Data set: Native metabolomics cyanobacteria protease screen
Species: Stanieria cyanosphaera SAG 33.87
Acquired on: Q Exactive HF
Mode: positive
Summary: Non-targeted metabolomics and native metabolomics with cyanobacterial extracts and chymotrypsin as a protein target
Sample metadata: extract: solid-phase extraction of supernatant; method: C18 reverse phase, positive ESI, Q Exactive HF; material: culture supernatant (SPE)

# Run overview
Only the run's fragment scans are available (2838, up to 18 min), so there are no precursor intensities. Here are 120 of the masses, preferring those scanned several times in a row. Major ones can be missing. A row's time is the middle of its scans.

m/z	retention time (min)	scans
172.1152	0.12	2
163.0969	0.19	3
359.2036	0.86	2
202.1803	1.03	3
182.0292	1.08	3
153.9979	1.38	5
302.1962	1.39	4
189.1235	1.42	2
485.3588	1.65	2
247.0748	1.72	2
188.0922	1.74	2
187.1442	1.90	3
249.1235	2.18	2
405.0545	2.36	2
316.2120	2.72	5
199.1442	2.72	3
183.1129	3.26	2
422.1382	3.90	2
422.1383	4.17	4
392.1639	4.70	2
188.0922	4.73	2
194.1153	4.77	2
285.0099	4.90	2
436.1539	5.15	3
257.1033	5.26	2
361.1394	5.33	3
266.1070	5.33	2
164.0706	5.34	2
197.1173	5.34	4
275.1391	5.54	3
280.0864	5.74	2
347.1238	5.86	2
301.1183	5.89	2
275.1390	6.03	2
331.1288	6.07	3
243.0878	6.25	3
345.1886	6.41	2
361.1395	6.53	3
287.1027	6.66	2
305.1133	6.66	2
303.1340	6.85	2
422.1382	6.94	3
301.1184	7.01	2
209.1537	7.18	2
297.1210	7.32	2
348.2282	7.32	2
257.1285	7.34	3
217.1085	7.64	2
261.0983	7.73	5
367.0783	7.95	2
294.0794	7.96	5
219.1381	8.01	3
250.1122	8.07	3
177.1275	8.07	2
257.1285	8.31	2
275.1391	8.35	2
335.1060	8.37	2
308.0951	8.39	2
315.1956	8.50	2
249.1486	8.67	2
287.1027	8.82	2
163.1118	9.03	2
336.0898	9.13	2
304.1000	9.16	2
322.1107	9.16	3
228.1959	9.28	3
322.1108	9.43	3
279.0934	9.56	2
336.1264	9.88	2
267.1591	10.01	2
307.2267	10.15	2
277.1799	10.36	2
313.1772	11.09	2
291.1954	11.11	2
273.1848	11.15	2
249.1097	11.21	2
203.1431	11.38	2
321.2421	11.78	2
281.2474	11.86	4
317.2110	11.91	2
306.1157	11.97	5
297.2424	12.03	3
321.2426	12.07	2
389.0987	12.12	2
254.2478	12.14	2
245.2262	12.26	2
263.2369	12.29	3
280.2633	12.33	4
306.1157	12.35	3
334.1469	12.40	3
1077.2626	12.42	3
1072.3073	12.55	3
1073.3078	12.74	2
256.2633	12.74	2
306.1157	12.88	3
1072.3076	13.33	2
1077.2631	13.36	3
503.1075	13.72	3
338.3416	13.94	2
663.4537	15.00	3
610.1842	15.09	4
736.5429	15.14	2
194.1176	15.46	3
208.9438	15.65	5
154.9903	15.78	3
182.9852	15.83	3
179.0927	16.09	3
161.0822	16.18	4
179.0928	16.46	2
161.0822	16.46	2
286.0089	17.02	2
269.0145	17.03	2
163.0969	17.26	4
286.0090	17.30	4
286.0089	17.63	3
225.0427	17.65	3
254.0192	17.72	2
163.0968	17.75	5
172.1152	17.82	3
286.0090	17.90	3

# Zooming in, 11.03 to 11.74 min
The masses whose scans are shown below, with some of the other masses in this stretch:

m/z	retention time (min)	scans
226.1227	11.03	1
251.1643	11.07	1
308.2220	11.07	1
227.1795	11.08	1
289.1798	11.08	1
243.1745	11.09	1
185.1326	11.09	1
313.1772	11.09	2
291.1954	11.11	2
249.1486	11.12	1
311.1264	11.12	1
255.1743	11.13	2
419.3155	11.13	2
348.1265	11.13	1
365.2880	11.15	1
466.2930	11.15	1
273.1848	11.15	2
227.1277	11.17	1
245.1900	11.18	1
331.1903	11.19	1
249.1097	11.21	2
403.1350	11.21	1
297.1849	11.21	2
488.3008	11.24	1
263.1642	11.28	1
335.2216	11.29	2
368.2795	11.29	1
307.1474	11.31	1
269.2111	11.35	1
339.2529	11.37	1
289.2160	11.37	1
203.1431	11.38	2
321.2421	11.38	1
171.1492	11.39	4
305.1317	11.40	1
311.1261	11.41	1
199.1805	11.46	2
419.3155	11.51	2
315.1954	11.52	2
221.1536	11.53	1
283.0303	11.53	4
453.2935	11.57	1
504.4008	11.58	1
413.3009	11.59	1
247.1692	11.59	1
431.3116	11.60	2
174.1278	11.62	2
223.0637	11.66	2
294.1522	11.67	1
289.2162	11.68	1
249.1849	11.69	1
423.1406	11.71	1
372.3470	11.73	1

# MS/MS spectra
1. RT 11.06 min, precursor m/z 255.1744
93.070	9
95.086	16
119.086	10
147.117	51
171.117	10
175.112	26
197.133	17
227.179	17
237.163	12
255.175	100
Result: Composition C18H23O+; not identified further. (p = 0.99).
Assigned peaks:
- 93.070 C7H9+
- 95.086 C7H11+
- 119.086 C9H11+
- 147.117 C11H15+
- 171.117 C13H15+
- 175.112 C12H15O+
- 197.133 C15H17+
- 227.179 C17H23+
- 255.175 C18H23O+ (precursor)

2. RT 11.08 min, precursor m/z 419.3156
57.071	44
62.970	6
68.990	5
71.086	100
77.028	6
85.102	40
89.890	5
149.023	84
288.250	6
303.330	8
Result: By mass alone: 85.102 C6H13+, 71.086 C5H11+. No formula scored well. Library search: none.

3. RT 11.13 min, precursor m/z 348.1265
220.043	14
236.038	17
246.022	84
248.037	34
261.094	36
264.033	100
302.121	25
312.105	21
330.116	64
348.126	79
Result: No formula scored well. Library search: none.

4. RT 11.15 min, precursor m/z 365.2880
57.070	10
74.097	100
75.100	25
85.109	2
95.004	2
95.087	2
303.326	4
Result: By mass alone: 74.097 C4H12N+, 57.070 C4H9+. No formula scored well. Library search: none.

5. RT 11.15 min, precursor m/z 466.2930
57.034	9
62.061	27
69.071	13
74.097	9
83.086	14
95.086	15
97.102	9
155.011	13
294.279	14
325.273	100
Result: lysophosphatidylethanolamine; LPE 17:1; C22H44NO7P; [M+H]+.
Assigned peaks:
- 57.034 C3H5O+
- 62.061 C2H8NO+
- 69.071 C5H9+
- 74.097 C4H12N+
- 83.086 C6H11+
- 95.086 C7H11+
- 97.102 C7H13+
- 155.011 C3H8O5P+

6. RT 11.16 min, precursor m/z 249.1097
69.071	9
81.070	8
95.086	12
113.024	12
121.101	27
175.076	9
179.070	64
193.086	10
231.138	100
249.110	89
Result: Likely formula C12H18O4 ([M+Na]+, ion C12H18NaO4+). A better scan would help confirm this. (p = 0.84).
Assigned peaks:
- 69.071 C5H9+
- 81.070 C6H9+
- 95.086 C7H11+
- 113.024 C5H5O3+
- 121.101 C9H13+
- 175.076 C11H11O2+
- 179.070 C10H11O3+
- 193.086 C11H13O3+
- 249.110 C12H18NaO4+ (precursor)

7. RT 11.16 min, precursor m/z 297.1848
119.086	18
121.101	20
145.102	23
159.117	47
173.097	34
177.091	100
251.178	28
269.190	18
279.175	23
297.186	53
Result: Composition C20H25O2+; not identified further. (p = 1.00).
Assigned peaks:
- 119.086 C9H11+
- 121.101 C9H13+
- 145.102 C11H13+
- 159.117 C12H15+
- 173.097 C12H13O+
- 177.091 C11H13O2+
- 269.190 C19H25O+
- 279.175 C20H23O+
- 297.186 C20H25O2+ (precursor)

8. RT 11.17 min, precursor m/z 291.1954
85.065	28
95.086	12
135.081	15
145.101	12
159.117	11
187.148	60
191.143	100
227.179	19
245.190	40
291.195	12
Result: Composition C18H27O3+; not identified further. (p = 1.00).
Assigned peaks:
- 85.065 C5H9O+
- 95.086 C7H11+
- 135.081 C9H11O+
- 145.101 C11H13+
- 159.117 C12H15+
- 187.148 C14H19+
- 191.143 C13H19O+
- 245.190 C17H25O+
- 291.195 C18H27O3+ (precursor)

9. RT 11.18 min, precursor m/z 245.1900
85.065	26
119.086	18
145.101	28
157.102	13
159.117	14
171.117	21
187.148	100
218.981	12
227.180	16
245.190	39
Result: Composition C17H25O+; not identified further. (p = 1.00).
Assigned peaks:
- 85.065 C5H9O+
- 119.086 C9H11+
- 145.101 C11H13+
- 157.102 C12H13+
- 159.117 C12H15+
- 171.117 C13H15+
- 187.148 C14H19+
- 227.180 C17H23+
- 245.190 C17H25O+ (precursor)

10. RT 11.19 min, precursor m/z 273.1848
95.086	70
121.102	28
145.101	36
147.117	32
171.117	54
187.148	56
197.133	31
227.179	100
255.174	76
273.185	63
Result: Composition C18H25O2+; not identified further. (p = 1.00).
Assigned peaks:
- 95.086 C7H11+
- 121.102 C9H13+
- 145.101 C11H13+
- 147.117 C11H15+
- 171.117 C13H15+
- 187.148 C14H19+
- 197.133 C15H17+
- 227.179 C17H23+
- 255.174 C18H23O+
- 273.185 C18H25O2+ (precursor)
Chance of each structure for C18H24O2 [M+H]+:
- C=C1CCCC2(C)CC3OC(=O)C4(CC45CC5)C3CC12 (6%)
- C=C1CCC2C(=CCCC)C(=O)OC2C2C(=C)CCC12 (4%)
- O=C(O)C12CCCC1C1CCC3=CCCCC3=C1CC2 (4%)
- other (86%)

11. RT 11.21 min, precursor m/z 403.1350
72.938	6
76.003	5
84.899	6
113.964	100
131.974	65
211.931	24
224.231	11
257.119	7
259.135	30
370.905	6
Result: Reads as iron adduct ion (FeC16H31N2O4S+). (p = 0.83)

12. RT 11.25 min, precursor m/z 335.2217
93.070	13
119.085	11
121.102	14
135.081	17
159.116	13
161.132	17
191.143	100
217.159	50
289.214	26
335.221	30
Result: Composition C20H31O4+; not identified further. (p = 0.99).
Assigned peaks:
- 93.070 C7H9+
- 119.085 C9H11+
- 121.102 C9H13+
- 135.081 C9H11O+
- 159.116 C12H15+
- 161.132 C12H17+
- 191.143 C13H19O+
- 217.159 C15H21O+
- 335.221 C20H31O4+ (precursor)

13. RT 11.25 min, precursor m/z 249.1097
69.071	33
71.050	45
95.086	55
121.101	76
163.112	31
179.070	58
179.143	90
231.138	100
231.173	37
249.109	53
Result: By mass alone: 163.112 C11H15O+, 121.101 C9H13+, 95.086 C7H11+, 71.050 C4H7O+. No formula scored well. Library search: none.

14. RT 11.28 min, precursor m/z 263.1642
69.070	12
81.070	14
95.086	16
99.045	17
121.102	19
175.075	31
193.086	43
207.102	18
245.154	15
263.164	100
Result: Composition C16H23O3+; not identified further. (p = 1.00).
Assigned peaks:
- 69.070 C5H9+
- 81.070 C6H9+
- 95.086 C7H11+
- 99.045 C5H7O2+
- 121.102 C9H13+
- 175.075 C11H11O2+
- 193.086 C11H13O3+
- 207.102 C12H15O3+
- 245.154 C16H21O2+
- 263.164 C16H23O3+ (precursor)
Chance of each structure for C16H24O4 [M+H-H2O]+:
- CC1CCCC=CC2CC(O)CC2C(O)C=CC(=O)O1 (17%)
- other (83%)

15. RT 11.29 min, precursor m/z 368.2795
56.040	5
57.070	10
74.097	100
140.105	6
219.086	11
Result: Composition C21H38NO4+; not identified further. (p = 0.97).
Assigned peaks:
- 57.070 C4H9+
- 74.097 C4H12N+

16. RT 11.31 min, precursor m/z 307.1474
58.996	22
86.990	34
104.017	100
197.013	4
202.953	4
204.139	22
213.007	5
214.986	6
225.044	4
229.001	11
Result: Likely formula C16H22N2O2S ([M+H]+, ion C16H23N2O2S+). (p = 0.85).
Assigned peaks:
- 58.996 C2H3S+
- 86.990 C3H3OS+
- 104.017 C3H6NOS+
- 204.139 C13H18NO+

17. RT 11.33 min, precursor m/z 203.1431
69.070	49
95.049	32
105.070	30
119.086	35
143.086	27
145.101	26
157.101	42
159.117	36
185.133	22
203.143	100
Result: Composition C14H19O+; not identified further. (p = 1.00).
Assigned peaks:
- 69.070 C5H9+
- 95.049 C6H7O+
- 105.070 C8H9+
- 119.086 C9H11+
- 143.086 C11H11+
- 145.101 C11H13+
- 157.101 C12H13+
- 159.117 C12H15+
- 185.133 C14H17+
- 203.143 C14H19O+ (precursor)

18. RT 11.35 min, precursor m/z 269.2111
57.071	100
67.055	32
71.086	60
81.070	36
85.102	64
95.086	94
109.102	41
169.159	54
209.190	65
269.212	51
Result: Composition C16H29O3+; not identified further. (p = 1.00).
Assigned peaks:
- 57.071 C4H9+
- 67.055 C5H7+
- 71.086 C5H11+
- 81.070 C6H9+
- 85.102 C6H13+
- 95.086 C7H11+
- 109.102 C8H13+
- 169.159 C11H21O+
- 209.190 C14H25O+
- 269.212 C16H29O3+ (precursor)

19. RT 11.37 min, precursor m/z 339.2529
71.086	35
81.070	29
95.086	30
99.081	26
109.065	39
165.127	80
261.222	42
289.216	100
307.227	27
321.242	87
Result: Likely formula C20H34O4 ([M+H]+, ion C20H35O4+). (p = 0.98).
Assigned peaks:
- 71.086 C5H11+
- 81.070 C6H9+
- 95.086 C7H11+
- 99.081 C6H11O+
- 109.065 C7H9O+
- 165.127 C11H17O+
- 261.222 C18H29O+
- 289.216 C19H29O2+
- 307.227 C19H31O3+
- 321.242 C20H33O3+

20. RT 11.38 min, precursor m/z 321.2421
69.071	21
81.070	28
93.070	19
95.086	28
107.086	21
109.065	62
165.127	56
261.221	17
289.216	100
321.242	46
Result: Comes out with scan 19, and together they fit one molecule, C20H34O4, as [M+H]+ there and [M+H-H2O]+ here. So this ion is probably C20H33O3+.
Assigned peaks:
- 69.071 C5H9+
- 81.070 C6H9+
- 93.070 C7H9+
- 95.086 C7H11+
- 107.086 C8H11+
- 109.065 C7H9O+
- 165.127 C11H17O+
- 261.221 C18H29O+
- 289.216 C19H29O2+
- 321.242 C20H33O3+ (precursor)

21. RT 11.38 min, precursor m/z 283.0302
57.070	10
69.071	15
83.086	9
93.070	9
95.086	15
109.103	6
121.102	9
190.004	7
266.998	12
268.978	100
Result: By mass alone: 57.070 C4H9+. No formula scored well. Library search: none.

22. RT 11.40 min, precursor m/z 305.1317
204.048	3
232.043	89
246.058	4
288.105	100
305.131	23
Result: Likely formula C16H20N2O2S ([M+H]+, ion C16H21N2O2S+). (p = 0.93).
Assigned peaks:
- 232.043 C12H10NO2S+
- 246.058 C13H12NO2S+
- 288.105 C16H18NO2S+
- 305.131 C16H21N2O2S+ (precursor)

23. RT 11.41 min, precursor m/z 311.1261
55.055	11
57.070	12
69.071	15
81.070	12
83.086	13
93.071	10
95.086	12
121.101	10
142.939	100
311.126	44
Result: By mass alone: 121.101 C9H13+, 95.086 C7H11+, 93.071 C7H9+, 83.086 C6H11+, 81.070 C6H9+, 57.070 C4H9+. No formula scored well. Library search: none.

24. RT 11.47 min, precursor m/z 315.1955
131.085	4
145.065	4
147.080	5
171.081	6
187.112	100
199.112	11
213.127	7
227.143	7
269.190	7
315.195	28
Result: Putatively 1,4a-dimethyl-9-oxo-7-propan-2-yl-3,4,10,10a-tetrahydro-2H-phenanthrene-1-carboxylic acid (C20H26O3, [M+H]+): CC(C)c1ccc2c(c1)C(=O)CC1C(C)(C(=O)O)CCCC21C. Class: Prenol lipids.
Assigned peaks:
- 131.085 C10H11+
- 145.065 C10H9O+
- 147.080 C10H11O+
- 171.081 C12H11O+
- 187.112 C13H15O+
- 199.112 C14H15O+
- 213.127 C15H17O+
- 227.143 C16H19O+
- 315.195 C20H27O3+ (precursor)

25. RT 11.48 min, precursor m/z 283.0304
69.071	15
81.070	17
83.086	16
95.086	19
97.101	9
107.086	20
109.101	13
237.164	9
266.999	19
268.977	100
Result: By mass alone: 81.070 C6H9+. No formula scored well. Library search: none.

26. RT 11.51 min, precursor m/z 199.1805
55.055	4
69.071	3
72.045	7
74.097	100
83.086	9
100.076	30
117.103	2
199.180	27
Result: Likely formula C11H22N2O ([M+H]+, ion C11H23N2O+). (p = 0.96). Class: Organic carbonic acids and derivatives.
Assigned peaks:
- 55.055 C4H7+
- 72.045 C3H6NO+
- 74.097 C4H12N+
- 83.086 C6H11+
- 100.076 C5H10NO+
- 199.180 C11H23N2O+ (precursor)
Chance of each structure for C11H22N2O [M+H]+:
- 3-cyclohexyl-1,1-diethylurea, CCN(CC)C(=O)NC1CCCCC1 (20%)
- other (80%)

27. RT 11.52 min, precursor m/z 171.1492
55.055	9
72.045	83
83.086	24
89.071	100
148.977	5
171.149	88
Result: Likely formula C9H18N2O ([M+H]+, ion C9H19N2O+). (p = 0.91).
Assigned peaks:
- 55.055 C4H7+
- 72.045 C3H6NO+
- 83.086 C6H11+
- 89.071 C3H9N2O+
- 171.149 C9H19N2O+ (precursor)
Chance of each structure for C9H18N2O [M+H]+:
- 3-Cyclohexyl-1,1-dimethylurea, CN(C)C(=O)NC1CCCCC1 (28%)
- other (72%)

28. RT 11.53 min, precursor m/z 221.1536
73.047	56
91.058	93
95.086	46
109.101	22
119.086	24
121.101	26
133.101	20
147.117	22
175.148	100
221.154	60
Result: Composition C14H21O2+; not identified further. (p = 1.00).
Assigned peaks:
- 95.086 C7H11+
- 109.101 C8H13+
- 119.086 C9H11+
- 121.101 C9H13+
- 133.101 C10H13+
- 147.117 C11H15+
- 175.148 C13H19+
- 221.154 C14H21O2+ (precursor)

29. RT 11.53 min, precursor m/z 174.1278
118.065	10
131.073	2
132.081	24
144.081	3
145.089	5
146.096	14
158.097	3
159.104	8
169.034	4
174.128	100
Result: [M+H]+ of C12H15N, probably 2,2,4-Trimethyl-1,2-dihydroquinoline, CC1=CC(C)(C)Nc2ccccc21. (p = 0.85). Class: Quinolines and derivatives.
Assigned peaks:
- 118.065 C8H8N+
- 131.073 C9H9N+•
- 132.081 C9H10N+
- 144.081 C10H10N+
- 145.089 C10H11N+•
- 146.096 C10H12N+
- 158.097 C11H12N+
- 159.104 C11H13N+•
- 174.128 C12H16N+ (precursor)
Chance of each structure for C12H15N [M+H]+:
- 2,2,4-Trimethyl-1,2-dihydroquinoline, CC1=CC(C)(C)Nc2ccccc21 (85%)
- other (15%)

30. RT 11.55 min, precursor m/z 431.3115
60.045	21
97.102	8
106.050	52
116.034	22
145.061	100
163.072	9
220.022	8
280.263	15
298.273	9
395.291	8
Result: Likely formula C22H42N2O6 ([M+H]+, ion C22H43N2O6+). (p = 0.95). Class: Carboxylic acids and derivatives.
Assigned peaks:
- 60.045 C2H6NO+
- 97.102 C7H13+
- 106.050 C3H8NO3+
- 116.034 C4H6NO3+
- 145.061 C5H9N2O3+
- 163.072 C5H11N2O4+
- 280.263 C18H34NO+
- 395.291 C22H39N2O4+
Chance of each structure for C22H42N2O6 [M+H]+:
- N-3-hydroxy-13-methyl-hexadecanoyl glycyl-serine, CC(C)CCCCCCCCCCCC(O)CC(=O)NCC(=O)NC(CO)C(=O)O (10%)
- other (90%)

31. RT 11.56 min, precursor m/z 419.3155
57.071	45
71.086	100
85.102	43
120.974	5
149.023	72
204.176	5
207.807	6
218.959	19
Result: By mass alone: 149.023 C8H5O3+, 85.102 C6H13+, 71.086 C5H11+. No formula scored well. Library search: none.

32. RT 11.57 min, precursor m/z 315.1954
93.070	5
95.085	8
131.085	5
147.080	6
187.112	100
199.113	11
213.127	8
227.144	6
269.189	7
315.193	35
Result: 1,4a-dimethyl-9-oxo-7-propan-2-yl-3,4,10,10a-tetrahydro-2H-phenanthrene-1-carboxylic acid, C20H26O3, [M+H]+, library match (level 2). SMILES CC(C)c1ccc2c(c1)C(=O)CC1C(C)(C(=O)O)CCCC21C. (Lipids and lipid-like molecules / Prenol lipids).
Assigned peaks:
- 147.080 C10H11O+
- 187.112 C13H15O+
- 199.113 C14H15O+
- 213.127 C15H17O+
- 227.144 C16H19O+
- 315.193 C20H27O3+ (precursor)

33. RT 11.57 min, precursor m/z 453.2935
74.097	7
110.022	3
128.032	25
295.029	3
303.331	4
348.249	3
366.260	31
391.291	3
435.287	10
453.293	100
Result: Elutes with scan 30, and the two masses fit one molecule, C22H42N2O6, as [M+H]+ there and [M+Na]+ here. That would make the ion C22H42N2NaO6+.

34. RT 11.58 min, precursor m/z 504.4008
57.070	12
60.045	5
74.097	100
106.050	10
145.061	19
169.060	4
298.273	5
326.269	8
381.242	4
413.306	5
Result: By mass alone: 145.061 C5H9N2O3+, 106.050 C3H8NO3+, 74.097 C4H12N+, 57.070 C4H9+. Tentative formulas, best first: C26H54N3O6+ 0.33. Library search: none.

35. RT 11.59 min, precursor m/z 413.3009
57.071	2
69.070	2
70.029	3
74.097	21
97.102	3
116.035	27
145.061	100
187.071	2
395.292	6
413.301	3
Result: Composition C22H41N2O5+; not identified further. Another ion of the same compound would help confirm this. (p = 0.92).
Assigned peaks:
- 74.097 C4H12N+
- 116.035 C4H6NO3+
- 145.061 C5H9N2O3+
- 395.292 C22H39N2O4+
- 413.301 C22H41N2O5+ (precursor)

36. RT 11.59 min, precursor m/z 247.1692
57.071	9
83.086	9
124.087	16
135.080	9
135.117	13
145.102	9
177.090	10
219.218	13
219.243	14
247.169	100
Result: Tentative composition C16H23O2+. (p = 0.70).
Assigned peaks:
- 57.071 C4H9+
- 83.086 C6H11+
- 135.080 C9H11O+
- 135.117 C10H15+
- 145.102 C11H13+
- 247.169 C16H23O2+ (precursor)

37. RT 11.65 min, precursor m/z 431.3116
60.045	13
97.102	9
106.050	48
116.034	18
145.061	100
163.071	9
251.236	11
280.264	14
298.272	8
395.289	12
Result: Likely formula C22H42N2O6 ([M+H]+, ion C22H43N2O6+). (p = 0.97). Class: Carboxylic acids and derivatives.
Assigned peaks:
- 60.045 C2H6NO+
- 97.102 C7H13+
- 106.050 C3H8NO3+
- 116.034 C4H6NO3+
- 145.061 C5H9N2O3+
- 163.071 C5H11N2O4+
- 280.264 C18H34NO+

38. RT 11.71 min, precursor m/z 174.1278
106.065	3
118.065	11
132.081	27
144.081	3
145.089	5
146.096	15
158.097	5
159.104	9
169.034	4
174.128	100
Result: Level 3: C12H15N | [M+H]+ | 2,2,4-Trimethyl-1,2-dihydroquinoline or isomer | CC1=CC(C)(C)Nc2ccccc21. Class: Organoheterocyclic compounds / Quinolines and derivatives.
Assigned peaks:
- 118.065 C8H8N+
- 132.081 C9H10N+
- 144.081 C10H10N+
- 145.089 C10H11N+•
- 158.097 C11H12N+
- 159.104 C11H13N+•
- 174.128 C12H16N+ (precursor)

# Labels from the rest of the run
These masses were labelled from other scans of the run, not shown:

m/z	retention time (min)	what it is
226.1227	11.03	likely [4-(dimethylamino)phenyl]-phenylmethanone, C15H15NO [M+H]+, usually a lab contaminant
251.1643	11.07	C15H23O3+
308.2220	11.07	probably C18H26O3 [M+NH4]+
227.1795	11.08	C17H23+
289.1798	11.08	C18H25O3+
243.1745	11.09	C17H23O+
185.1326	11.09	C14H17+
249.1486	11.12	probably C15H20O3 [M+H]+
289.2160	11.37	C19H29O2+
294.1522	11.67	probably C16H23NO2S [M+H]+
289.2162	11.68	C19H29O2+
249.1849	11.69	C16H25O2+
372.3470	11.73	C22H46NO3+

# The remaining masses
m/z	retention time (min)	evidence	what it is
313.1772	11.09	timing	probably [M+Na]+ of the molecule that gives 308.2220 (C18H26O3)
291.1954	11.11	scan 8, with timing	probably [M+H]+ of the molecule that gives 308.2220 (C18H26O3)
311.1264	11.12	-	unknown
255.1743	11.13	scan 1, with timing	probably [M+H-2H2O]+ of the molecule that gives 308.2220 (C18H26O3)
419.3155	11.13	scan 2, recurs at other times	unknown (perhaps background, or a peak's tail)
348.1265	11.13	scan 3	unknown
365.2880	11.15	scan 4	unknown
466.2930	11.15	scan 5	LPE 17:1, C22H44NO7P [M+H]+
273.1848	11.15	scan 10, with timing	probably [M+H-H2O]+ of the molecule that gives 308.2220 (C18H26O3)
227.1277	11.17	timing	probably [M+H]+ of the molecule that gives 249.1097 (C12H18O4)
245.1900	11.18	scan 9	C17H25O+
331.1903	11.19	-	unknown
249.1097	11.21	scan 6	probably C12H18O4 [M+Na]+
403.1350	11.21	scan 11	probably an iron adduct ion
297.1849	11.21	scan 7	C20H25O2+
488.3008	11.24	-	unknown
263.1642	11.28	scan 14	C16H23O3+
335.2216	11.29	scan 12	C20H31O4+
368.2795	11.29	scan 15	C21H38NO4+
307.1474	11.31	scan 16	probably C16H22N2O2S [M+H]+
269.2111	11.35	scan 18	C16H29O3+
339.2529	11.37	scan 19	probably C20H34O4 [M+H]+
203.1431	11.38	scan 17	C14H19O+
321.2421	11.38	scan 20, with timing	probably [M+H-H2O]+ of the molecule that gives 339.2529 (C20H34O4)
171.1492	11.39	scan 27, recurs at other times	probably C9H18N2O [M+H]+ (perhaps background, or a peak's tail)
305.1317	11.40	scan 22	probably C16H20N2O2S [M+H]+
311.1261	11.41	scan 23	unknown
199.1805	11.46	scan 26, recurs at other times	probably C11H22N2O [M+H]+ (perhaps background, or a peak's tail)
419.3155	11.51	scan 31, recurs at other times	unknown (perhaps background, or a peak's tail)
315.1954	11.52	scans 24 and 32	putatively 1,4a-dimethyl-9-oxo-7-propan-2-yl-3,4,10,10a-tetrahydro-2H-phenanthrene-1-carboxylic acid, C20H26O3 [M+H]+
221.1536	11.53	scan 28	C14H21O2+
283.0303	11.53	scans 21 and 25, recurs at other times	unknown (perhaps background, or a peak's tail)
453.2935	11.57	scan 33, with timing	probably [M+Na]+ of the molecule that gives 431.3116 (C22H42N2O6)
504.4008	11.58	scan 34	unknown
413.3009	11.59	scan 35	probably C22H41N2O5+
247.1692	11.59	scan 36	tentatively C16H23O2+
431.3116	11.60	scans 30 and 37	probably C22H42N2O6 [M+H]+
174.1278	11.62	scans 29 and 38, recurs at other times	likely 2,2,4-Trimethyl-1,2-dihydroquinoline, C12H15N [M+H]+, usually a lab contaminant (perhaps background, or a peak's tail)
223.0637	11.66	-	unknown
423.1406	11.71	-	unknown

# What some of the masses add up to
- At 11.07 min, 5 masses probably come from one molecule, C18H26O3: 308.2220 [M+NH4]+, 291.1954 [M+H]+, 313.1772 [M+Na]+, 273.1848 [M+H-H2O]+ and 255.1743 [M+H-2H2O]+.
- At 11.21 min, 2 masses probably come from one molecule, C12H18O4: 249.1097 [M+Na]+ and 227.1277 [M+H]+.
- At 11.37 min, 2 masses probably come from one molecule, C20H34O4: 339.2529 [M+H]+ and 321.2421 [M+H-H2O]+.
- At 11.60 min, 2 masses probably come from one molecule, C22H42N2O6: 431.3116 [M+H]+ and 453.2935 [M+Na]+.